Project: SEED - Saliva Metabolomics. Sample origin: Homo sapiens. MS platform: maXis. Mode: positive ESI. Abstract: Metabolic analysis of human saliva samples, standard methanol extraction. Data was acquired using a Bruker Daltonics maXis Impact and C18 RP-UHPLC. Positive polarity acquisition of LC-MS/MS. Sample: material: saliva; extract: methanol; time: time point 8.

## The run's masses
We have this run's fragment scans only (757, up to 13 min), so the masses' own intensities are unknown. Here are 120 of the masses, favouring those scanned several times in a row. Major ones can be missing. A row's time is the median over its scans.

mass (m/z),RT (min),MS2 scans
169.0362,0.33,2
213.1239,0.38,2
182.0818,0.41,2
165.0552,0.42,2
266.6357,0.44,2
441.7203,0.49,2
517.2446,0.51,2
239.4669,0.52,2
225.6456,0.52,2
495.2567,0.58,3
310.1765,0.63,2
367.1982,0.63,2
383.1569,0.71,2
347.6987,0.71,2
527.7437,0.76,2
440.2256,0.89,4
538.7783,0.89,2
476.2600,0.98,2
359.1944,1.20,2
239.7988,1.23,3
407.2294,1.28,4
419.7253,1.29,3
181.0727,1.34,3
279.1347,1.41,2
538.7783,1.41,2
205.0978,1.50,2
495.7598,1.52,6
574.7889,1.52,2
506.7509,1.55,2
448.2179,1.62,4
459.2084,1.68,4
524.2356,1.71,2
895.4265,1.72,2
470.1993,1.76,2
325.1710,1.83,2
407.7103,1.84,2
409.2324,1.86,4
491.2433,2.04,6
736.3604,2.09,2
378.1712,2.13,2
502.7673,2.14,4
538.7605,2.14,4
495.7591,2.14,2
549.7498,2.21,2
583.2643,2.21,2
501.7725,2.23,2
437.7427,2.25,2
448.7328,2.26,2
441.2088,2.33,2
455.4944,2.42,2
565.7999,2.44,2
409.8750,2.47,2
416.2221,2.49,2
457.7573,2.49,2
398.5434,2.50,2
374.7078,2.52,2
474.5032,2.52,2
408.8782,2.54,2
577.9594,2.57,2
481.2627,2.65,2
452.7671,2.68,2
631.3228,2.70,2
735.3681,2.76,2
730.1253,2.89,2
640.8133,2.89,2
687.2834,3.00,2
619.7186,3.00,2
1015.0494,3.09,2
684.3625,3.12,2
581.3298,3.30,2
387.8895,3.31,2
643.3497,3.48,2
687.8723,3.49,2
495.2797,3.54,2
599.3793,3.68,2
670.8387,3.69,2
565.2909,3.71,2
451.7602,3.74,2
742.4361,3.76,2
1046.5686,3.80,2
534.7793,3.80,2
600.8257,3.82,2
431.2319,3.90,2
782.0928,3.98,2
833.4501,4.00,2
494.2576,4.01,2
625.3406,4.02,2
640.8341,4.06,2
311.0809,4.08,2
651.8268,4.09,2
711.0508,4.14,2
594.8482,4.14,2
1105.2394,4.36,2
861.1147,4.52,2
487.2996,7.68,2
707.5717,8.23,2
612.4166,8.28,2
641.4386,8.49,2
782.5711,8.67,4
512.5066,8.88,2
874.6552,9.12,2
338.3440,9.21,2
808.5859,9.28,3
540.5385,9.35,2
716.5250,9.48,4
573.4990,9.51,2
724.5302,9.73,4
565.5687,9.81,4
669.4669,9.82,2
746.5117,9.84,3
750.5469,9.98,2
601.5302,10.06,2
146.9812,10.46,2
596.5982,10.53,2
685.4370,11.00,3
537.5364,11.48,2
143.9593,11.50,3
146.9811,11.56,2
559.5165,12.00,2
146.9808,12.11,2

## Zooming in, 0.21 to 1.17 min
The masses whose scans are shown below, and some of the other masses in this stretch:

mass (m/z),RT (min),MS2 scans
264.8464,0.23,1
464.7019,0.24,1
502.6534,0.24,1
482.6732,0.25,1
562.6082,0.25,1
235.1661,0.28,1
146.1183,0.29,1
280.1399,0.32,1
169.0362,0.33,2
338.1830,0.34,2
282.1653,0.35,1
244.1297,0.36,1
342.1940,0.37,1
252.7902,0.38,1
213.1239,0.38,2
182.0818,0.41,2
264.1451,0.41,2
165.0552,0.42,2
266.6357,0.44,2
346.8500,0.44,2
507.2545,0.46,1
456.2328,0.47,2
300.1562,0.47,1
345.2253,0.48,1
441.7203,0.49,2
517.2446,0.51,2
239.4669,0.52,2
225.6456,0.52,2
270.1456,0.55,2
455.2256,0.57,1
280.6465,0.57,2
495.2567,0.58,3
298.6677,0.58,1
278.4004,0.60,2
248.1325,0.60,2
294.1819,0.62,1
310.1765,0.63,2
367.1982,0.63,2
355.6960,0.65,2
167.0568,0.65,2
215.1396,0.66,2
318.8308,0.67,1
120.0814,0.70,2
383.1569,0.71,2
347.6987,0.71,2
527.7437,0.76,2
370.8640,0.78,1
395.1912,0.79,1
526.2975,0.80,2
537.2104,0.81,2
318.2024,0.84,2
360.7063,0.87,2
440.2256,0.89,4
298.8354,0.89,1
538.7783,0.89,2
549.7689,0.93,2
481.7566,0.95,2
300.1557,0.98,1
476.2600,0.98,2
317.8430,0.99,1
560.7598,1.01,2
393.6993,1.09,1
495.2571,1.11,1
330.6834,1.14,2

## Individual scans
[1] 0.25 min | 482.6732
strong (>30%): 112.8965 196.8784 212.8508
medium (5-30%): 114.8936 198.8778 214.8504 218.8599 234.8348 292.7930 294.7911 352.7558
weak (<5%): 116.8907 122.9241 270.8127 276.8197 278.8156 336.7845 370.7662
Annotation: Reads as inorganic or metal-containing ion. (p = 0.80)

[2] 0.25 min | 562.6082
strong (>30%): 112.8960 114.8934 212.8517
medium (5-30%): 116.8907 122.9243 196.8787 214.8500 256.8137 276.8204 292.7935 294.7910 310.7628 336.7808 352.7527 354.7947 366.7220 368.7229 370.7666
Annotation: Reads as inorganic or metal-containing ion. (p = 0.80)

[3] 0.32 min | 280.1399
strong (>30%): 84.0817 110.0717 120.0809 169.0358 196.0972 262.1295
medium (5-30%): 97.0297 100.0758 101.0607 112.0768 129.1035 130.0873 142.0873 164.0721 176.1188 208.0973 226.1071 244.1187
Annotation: C11H22NO7+; most likely C11H21NO7 as [M+H]+. No structure assigned. (p = 0.77).
Ranked candidates for C11H21NO7 [M+H]+:
O=C(O)CCCCNCC(=O)C(O)C(O)C(O)CO 0.10
N-(1-deoxy-fructopyranos-1-yl)-valine betaine, CC(C)C(NCC1(O)OCC(O)C(O)C1O)C(=O)O 0.04
O=C(O)CCCCNCC1(O)OC(CO)C(O)C1O (in silico) 0.04
O=CC(NCCCCC(=O)O)C(O)C(O)C(O)CO 0.03
something else 0.79
Peaks:
262.1295 = C11H20NO6+ (loss of H2O)
244.1187 = C11H18NO5+ (loss of 2 H2O)
226.1071 = C11H16NO4+ (loss of 3 H2O)
208.0973 = C11H14NO3+
196.0972 = C10H14NO3+
169.0358 = C4H9O7+
164.0721 = C9H10NO2+
142.0873 = C7H12NO2+
130.0873 = C6H12NO2+
120.0809 = C8H10N+
101.0607 = C5H9O2+
100.0758 = C5H10NO+
97.0297 = C5H5O2+
84.0817 = C5H10N+

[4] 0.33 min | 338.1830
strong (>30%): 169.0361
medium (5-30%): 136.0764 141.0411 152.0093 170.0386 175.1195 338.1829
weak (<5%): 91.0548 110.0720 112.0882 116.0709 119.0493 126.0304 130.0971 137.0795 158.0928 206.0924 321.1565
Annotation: Best ion formula, uncertain: C15H24N5O4+. (p = 0.67).
Peaks:
338.1829 = precursor
175.1195 = C6H15N4O2+
169.0361 = C5H5N4O3+
141.0411 = C4H5N4O2+
136.0764 = C8H10NO+
126.0304 = C4H4N3O2+
116.0709 = C5H10NO2+

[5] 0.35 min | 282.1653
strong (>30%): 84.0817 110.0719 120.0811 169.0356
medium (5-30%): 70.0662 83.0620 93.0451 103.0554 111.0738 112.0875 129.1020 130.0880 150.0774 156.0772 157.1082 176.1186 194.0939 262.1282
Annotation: Low-mass fragments fit 120.0811 C8H10N+, 103.0554 C8H7+, 93.0451 C5H5N2+, 84.0817 C5H10N+, 83.0620 C4H7N2+, 70.0662 C4H8N+. Commonly read as 120.0811 (phenylalanine immonium), 84.0817 (lysine or pipecolate immonium), though other structures fit.

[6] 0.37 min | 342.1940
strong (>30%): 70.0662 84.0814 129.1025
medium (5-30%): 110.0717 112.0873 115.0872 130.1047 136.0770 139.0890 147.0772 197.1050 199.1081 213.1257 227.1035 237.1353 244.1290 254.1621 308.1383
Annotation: Low-mass fragments fit 136.0770 C8H10NO+, 115.0872 C5H11N2O+, 84.0814 C5H10N+, 70.0662 C4H8N+. Commonly read as 136.0770 (tyrosine immonium), 84.0814 (lysine or pipecolate immonium), 70.0662 (proline immonium), though other structures fit. Candidate ion formulas, none certain: C18H24N5O2+ 0.12.

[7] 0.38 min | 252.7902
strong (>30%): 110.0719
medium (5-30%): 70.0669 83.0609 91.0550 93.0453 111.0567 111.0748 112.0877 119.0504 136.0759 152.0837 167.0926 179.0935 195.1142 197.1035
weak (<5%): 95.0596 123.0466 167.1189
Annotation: Unknown.

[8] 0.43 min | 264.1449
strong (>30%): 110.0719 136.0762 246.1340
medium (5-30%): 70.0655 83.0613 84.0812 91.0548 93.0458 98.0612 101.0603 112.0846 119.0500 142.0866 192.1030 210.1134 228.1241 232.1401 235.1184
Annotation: C12H18N5O2+; most likely C12H17N5O2 as [M+H]+. No structure assigned. (p = 0.72).
Peaks:
235.1184 = C11H15N4O2+ (loss of CH3N)
228.1241 = C12H14N5+ (loss of 2 H2O)
210.1134 = C9H14N4O2+•
142.0866 = C7H12NO2+
136.0762 = C8H10NO+
119.0500 = C8H7O+
110.0719 = C5H8N3+
101.0603 = C5H9O2+
98.0612 = C5H8NO+
93.0458 = C5H5N2+
91.0548 = C7H7+
84.0812 = C5H10N+
83.0613 = C4H7N2+
70.0655 = C4H8N+

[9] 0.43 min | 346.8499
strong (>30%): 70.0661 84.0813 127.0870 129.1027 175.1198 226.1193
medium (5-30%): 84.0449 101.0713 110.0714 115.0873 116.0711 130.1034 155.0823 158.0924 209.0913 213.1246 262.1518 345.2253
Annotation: Low-mass fragments fit 116.0711 C5H10NO2+, 115.0873 C5H11N2O+, 101.0713 C4H9N2O+, 84.0813 C5H10N+, 84.0449 C4H6NO+, 70.0661 C4H8N+. Commonly read as 84.0813 (lysine or pipecolate immonium), 70.0661 (proline immonium), though other structures fit.

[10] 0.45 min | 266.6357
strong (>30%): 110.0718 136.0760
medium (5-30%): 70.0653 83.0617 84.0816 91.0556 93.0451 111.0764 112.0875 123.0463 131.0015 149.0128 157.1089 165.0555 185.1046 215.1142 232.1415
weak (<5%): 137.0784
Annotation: Unassigned.

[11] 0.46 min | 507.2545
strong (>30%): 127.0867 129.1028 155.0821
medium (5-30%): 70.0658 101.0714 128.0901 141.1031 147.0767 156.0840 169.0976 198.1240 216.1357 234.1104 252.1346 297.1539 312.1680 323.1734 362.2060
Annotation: Low-mass fragments fit 147.0767 C5H11N2O3+, 101.0714 C4H9N2O+, 70.0658 C4H8N+. Commonly read as 70.0658 (proline immonium), though other structures fit.

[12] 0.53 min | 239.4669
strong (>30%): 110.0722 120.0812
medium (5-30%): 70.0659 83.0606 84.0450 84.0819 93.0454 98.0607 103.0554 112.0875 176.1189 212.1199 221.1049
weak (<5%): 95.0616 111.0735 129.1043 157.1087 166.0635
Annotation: Unassigned.

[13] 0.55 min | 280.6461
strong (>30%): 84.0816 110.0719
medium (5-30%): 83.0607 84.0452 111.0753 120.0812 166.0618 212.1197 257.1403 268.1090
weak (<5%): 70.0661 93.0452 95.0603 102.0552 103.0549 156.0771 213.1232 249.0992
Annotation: Not annotated.

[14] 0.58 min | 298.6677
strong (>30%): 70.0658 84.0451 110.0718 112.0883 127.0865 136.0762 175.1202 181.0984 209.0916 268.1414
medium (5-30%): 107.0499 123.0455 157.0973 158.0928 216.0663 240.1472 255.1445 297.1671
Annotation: Low-mass fragments fit 84.0451 C4H6NO+, 70.0658 C4H8N+. Commonly read as 84.0451 (glutamate or glutamine fragment), 70.0658 (proline immonium), though other structures fit.

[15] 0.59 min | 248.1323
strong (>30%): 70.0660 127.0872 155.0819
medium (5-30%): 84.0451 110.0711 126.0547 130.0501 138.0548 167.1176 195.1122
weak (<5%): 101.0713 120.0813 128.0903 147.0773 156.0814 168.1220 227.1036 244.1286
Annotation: C10H19N2O5+; most likely C10H18N2O5 as [M+H]+. No structure assigned. What was isolated is the M+1 isotope of that ion. (p = 0.78)

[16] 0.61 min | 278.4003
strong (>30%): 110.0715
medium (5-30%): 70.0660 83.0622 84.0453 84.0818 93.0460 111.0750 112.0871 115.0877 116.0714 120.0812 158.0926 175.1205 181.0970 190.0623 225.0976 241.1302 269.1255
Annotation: Low-mass fragments fit 70.0660 C4H8N+. Commonly read as 70.0660 (proline immonium), though other structures fit.

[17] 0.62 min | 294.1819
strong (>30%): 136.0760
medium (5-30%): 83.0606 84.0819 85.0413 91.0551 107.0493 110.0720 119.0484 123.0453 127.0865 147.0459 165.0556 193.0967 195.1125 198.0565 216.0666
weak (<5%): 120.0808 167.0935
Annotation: C15H24N3O3+; most likely C15H23N3O3 as [M+H]+. No structure assigned. This scan alone may not settle the call. (p = 0.70).
Ranked candidates for C15H23N3O3 [M+H]+:
Lysylphenylalanine, NCCCCC(N)C(=O)NC(Cc1ccccc1)C(=O)O 0.13
phenylalanyllysine, NCCCCC(NC(=O)C(N)Cc1ccccc1)C(=O)O 0.05
something else 0.82
Peaks:
195.1125 = C10H15N2O2+ (loss of C5H9NO)
193.0967 = C10H13N2O2+
165.0556 = C9H9O3+
147.0459 = C9H7O2+
136.0760 = C8H10NO+
127.0865 = C6H11N2O+
123.0453 = C7H7O2+
120.0808 = C8H10N+
119.0484 = C6H5N3+•
110.0720 = C5H8N3+
107.0493 = C7H7O+
91.0551 = C7H7+
84.0819 = C5H10N+
83.0606 = C4H7N2+

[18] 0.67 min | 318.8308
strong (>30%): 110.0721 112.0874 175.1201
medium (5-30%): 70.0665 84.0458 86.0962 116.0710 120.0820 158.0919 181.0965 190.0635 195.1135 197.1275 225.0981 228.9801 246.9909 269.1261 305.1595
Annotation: Low-mass fragments fit 116.0710 C5H10NO2+, 86.0962 C5H12N+, 84.0458 C4H6NO+, 70.0665 C4H8N+. Commonly read as 86.0962 (leucine or isoleucine immonium), 84.0458 (glutamate or glutamine fragment), 70.0665 (proline immonium), though other structures fit.

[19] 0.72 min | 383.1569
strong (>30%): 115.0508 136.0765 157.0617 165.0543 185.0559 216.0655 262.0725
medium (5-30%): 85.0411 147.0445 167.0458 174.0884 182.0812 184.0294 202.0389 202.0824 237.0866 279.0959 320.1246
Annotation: Tentatively Ser-Asn-Tyr, NC(=O)CC(NC(=O)C(N)CO)C(=O)NC(Cc1ccc(O)cc1)C(=O)O or a related isomer (C16H22N4O7, [M+H]+). (p = 0.70). Likely class: Polypeptides.
Peaks:
320.1246 = C15H18N3O5+ (loss of CH5NO2)
279.0959 = C8H15N4O7+
262.0725 = C13H12NO5+
237.0866 = C11H13N2O4+
216.0655 = C12H10NO3+
202.0824 = C7H12N3O4+
202.0389 = C10H6N2O3+•
185.0559 = C7H9N2O4+
182.0812 = C9H12NO3+
174.0884 = C6H12N3O3+
167.0458 = C7H7N2O3+
157.0617 = C6H9N2O3+
147.0445 = C9H7O2+
136.0765 = C8H10NO+
115.0508 = C4H7N2O2+
85.0411 = C3H5N2O+

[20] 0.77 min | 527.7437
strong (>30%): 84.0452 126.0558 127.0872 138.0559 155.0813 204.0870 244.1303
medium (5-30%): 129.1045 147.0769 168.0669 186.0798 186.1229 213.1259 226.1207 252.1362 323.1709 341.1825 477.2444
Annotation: Low-mass fragments fit 168.0669 C8H10NO3+, 84.0452 C4H6NO+. Commonly read as 84.0452 (glutamate or glutamine fragment), though other structures fit.

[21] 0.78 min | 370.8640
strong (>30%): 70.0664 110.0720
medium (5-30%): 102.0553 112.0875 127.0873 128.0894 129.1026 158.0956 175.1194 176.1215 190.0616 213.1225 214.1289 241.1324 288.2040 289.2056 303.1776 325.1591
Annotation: Low-mass fragments fit 102.0553 C4H8NO2+, 70.0664 C4H8N+. Commonly read as 70.0664 (proline immonium), though other structures fit.

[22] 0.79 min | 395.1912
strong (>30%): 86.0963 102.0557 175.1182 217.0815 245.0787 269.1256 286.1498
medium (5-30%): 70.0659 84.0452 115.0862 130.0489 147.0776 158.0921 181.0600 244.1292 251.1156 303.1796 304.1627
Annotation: Low-mass fragments fit 115.0862 C5H11N2O+, 102.0557 C4H8NO2+, 86.0963 C5H12N+, 84.0452 C4H6NO+, 70.0659 C4H8N+. Commonly read as 86.0963 (leucine or isoleucine immonium), 84.0452 (glutamate or glutamine fragment), 70.0659 (proline immonium), though other structures fit.

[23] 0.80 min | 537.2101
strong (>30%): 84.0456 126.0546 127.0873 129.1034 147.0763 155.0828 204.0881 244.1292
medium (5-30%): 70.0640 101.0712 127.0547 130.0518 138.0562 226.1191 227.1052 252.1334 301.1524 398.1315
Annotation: Low-mass fragments fit 147.0763 C5H11N2O3+, 138.0562 C7H8NO2+, 129.1034 C6H13N2O+, 127.0547 C10H7+, 101.0712 C4H9N2O+, 84.0456 C4H6NO+. Commonly read as 84.0456 (glutamate or glutamine fragment), though other structures fit.

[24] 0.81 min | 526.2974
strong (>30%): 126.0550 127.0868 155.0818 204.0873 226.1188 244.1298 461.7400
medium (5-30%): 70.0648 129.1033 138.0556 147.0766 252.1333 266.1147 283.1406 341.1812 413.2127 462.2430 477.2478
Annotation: C23H40N7O7+; most likely C23H39N7O7 as [M+H]+. No structure assigned. (p = 0.83).
Ranked candidates for C23H39N7O7 [M+H]+:
NCCCCC(N)C(=O)NCC(=O)N1CCCC1C(=O)N1CCCC1C(=O)NC(CCC(N)=O)C(=O)O (in silico) 0.11
NCCCCC(NC(=O)C1CCCN1C(=O)CN)C(=O)N1CCCC1C(=O)NC(CCC(N)=O)C(=O)O (in silico) 0.05
NCCCCC(NC(=O)CN)C(=O)N1CCCC1C(=O)N1CCCC1C(=O)NC(CCC(N)=O)C(=O)O (in silico) 0.03
something else 0.81
Peaks:
477.2478 = C22H33N6O6+
283.1406 = C12H19N4O4+
244.1298 = C10H18N3O4+
226.1188 = C10H16N3O3+
204.0873 = C8H14NO5+
147.0766 = C5H11N2O3+
138.0556 = C7H8NO2+
129.1033 = C6H13N2O+
127.0868 = C6H11N2O+
126.0550 = C6H8NO2+
70.0648 = C4H8N+

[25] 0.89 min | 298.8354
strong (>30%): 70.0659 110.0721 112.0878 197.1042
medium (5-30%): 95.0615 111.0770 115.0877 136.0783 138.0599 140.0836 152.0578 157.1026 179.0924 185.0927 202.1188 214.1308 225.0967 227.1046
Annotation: Low-mass fragments fit 95.0615 C5H7N2+, 70.0659 C4H8N+. Commonly read as 70.0659 (proline immonium), though other structures fit.

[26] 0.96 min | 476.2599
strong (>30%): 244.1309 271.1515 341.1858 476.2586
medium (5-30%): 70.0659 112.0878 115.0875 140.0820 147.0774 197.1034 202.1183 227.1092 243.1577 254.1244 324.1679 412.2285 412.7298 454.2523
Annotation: Low-mass fragments fit 115.0875 C5H11N2O+, 70.0659 C4H8N+. Commonly read as 70.0659 (proline immonium), though other structures fit.

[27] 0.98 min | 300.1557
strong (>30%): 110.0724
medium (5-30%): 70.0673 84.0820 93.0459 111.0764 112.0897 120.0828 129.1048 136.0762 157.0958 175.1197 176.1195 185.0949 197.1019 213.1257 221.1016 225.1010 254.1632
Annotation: Tentatively Ser-Pro-Pro, NC(CO)C(=O)N1CCCC1C(=O)N1CCCC1C(=O)O or a related isomer (C13H21N3O5, [M+H]+). (p = 0.61). Likely class: Polypeptides.
Peaks:
225.1010 = C11H15NO4+•
213.1257 = C10H17N2O3+ (loss of C3H5NO2)
176.1195 = C10H14N3+
136.0762 = C8H10NO+
110.0724 = C5H8N3+
93.0459 = C5H5N2+
84.0820 = C5H10N+

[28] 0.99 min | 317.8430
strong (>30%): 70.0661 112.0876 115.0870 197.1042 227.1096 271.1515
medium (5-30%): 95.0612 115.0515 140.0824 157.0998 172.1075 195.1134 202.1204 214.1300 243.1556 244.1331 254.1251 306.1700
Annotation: Low-mass fragments fit 115.0870 C5H11N2O+, 95.0612 C5H7N2+, 70.0661 C4H8N+. Commonly read as 70.0661 (proline immonium), though other structures fit.

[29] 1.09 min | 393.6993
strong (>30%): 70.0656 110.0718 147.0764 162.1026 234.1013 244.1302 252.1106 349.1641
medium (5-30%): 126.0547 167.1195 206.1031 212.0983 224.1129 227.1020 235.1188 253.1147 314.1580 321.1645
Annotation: Low-mass fragments fit 167.1195 C9H15N2O+, 147.0764 C5H11N2O3+, 70.0656 C4H8N+. Commonly read as 70.0656 (proline immonium), though other structures fit.

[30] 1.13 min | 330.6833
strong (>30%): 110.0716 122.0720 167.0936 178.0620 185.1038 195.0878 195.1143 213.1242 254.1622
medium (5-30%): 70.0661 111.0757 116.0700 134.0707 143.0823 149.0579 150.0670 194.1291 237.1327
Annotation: Low-mass fragments fit 116.0700 C5H10NO2+, 70.0661 C4H8N+. Commonly read as 70.0661 (proline immonium), though other structures fit.

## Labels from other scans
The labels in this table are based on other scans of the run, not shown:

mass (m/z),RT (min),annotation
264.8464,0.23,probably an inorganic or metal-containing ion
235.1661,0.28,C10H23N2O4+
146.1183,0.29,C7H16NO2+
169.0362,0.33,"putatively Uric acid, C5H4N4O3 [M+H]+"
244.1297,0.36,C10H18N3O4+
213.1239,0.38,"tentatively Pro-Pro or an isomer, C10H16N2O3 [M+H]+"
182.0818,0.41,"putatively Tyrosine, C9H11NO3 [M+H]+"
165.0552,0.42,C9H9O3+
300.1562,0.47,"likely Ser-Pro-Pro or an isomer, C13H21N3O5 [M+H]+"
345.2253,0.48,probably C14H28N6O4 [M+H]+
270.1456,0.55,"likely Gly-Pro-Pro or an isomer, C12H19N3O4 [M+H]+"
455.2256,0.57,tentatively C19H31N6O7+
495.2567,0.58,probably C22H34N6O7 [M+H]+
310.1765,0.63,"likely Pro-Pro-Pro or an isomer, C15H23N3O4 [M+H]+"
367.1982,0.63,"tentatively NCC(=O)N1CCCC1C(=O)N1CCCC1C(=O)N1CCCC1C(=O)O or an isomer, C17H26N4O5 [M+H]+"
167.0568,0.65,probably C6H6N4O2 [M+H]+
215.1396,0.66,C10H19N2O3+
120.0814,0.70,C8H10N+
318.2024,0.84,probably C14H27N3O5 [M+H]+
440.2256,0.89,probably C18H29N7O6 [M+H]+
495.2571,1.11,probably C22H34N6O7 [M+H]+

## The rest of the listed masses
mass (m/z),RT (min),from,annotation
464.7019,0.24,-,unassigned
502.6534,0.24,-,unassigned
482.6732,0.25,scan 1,probably an inorganic or metal-containing ion
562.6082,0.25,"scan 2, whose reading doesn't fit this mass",unassigned
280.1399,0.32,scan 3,probably C11H21NO7 [M+H]+
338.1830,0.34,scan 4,tentatively C15H24N5O4+
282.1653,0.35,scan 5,unassigned
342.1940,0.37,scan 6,unassigned
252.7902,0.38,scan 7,unassigned
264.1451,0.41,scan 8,probably C12H17N5O2 [M+H]+
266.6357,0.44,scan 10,unassigned
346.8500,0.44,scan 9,unassigned
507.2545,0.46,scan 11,unassigned
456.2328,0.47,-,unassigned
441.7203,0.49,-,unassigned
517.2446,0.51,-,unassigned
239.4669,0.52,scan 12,unassigned
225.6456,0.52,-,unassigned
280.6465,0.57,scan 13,unassigned
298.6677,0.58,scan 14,unassigned
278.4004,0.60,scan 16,unassigned
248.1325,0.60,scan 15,perhaps an isotope peak of C10H19N2O5+
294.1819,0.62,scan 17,probably C15H23N3O3 [M+H]+
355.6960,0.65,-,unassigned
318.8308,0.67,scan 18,unassigned
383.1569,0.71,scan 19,"tentatively Ser-Asn-Tyr or an isomer, C16H22N4O7 [M+H]+"
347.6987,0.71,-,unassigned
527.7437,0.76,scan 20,unassigned
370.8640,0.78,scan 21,unassigned
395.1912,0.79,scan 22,unassigned
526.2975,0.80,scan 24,probably C23H39N7O7 [M+H]+
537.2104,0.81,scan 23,unassigned
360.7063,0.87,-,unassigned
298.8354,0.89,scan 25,unassigned
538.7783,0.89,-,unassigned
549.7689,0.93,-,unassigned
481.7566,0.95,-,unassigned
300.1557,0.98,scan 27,"tentatively Ser-Pro-Pro or an isomer, C13H21N3O5 [M+H]+"
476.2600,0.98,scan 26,unassigned
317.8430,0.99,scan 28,unassigned
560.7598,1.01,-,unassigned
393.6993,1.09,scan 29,unassigned
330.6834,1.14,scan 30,unassigned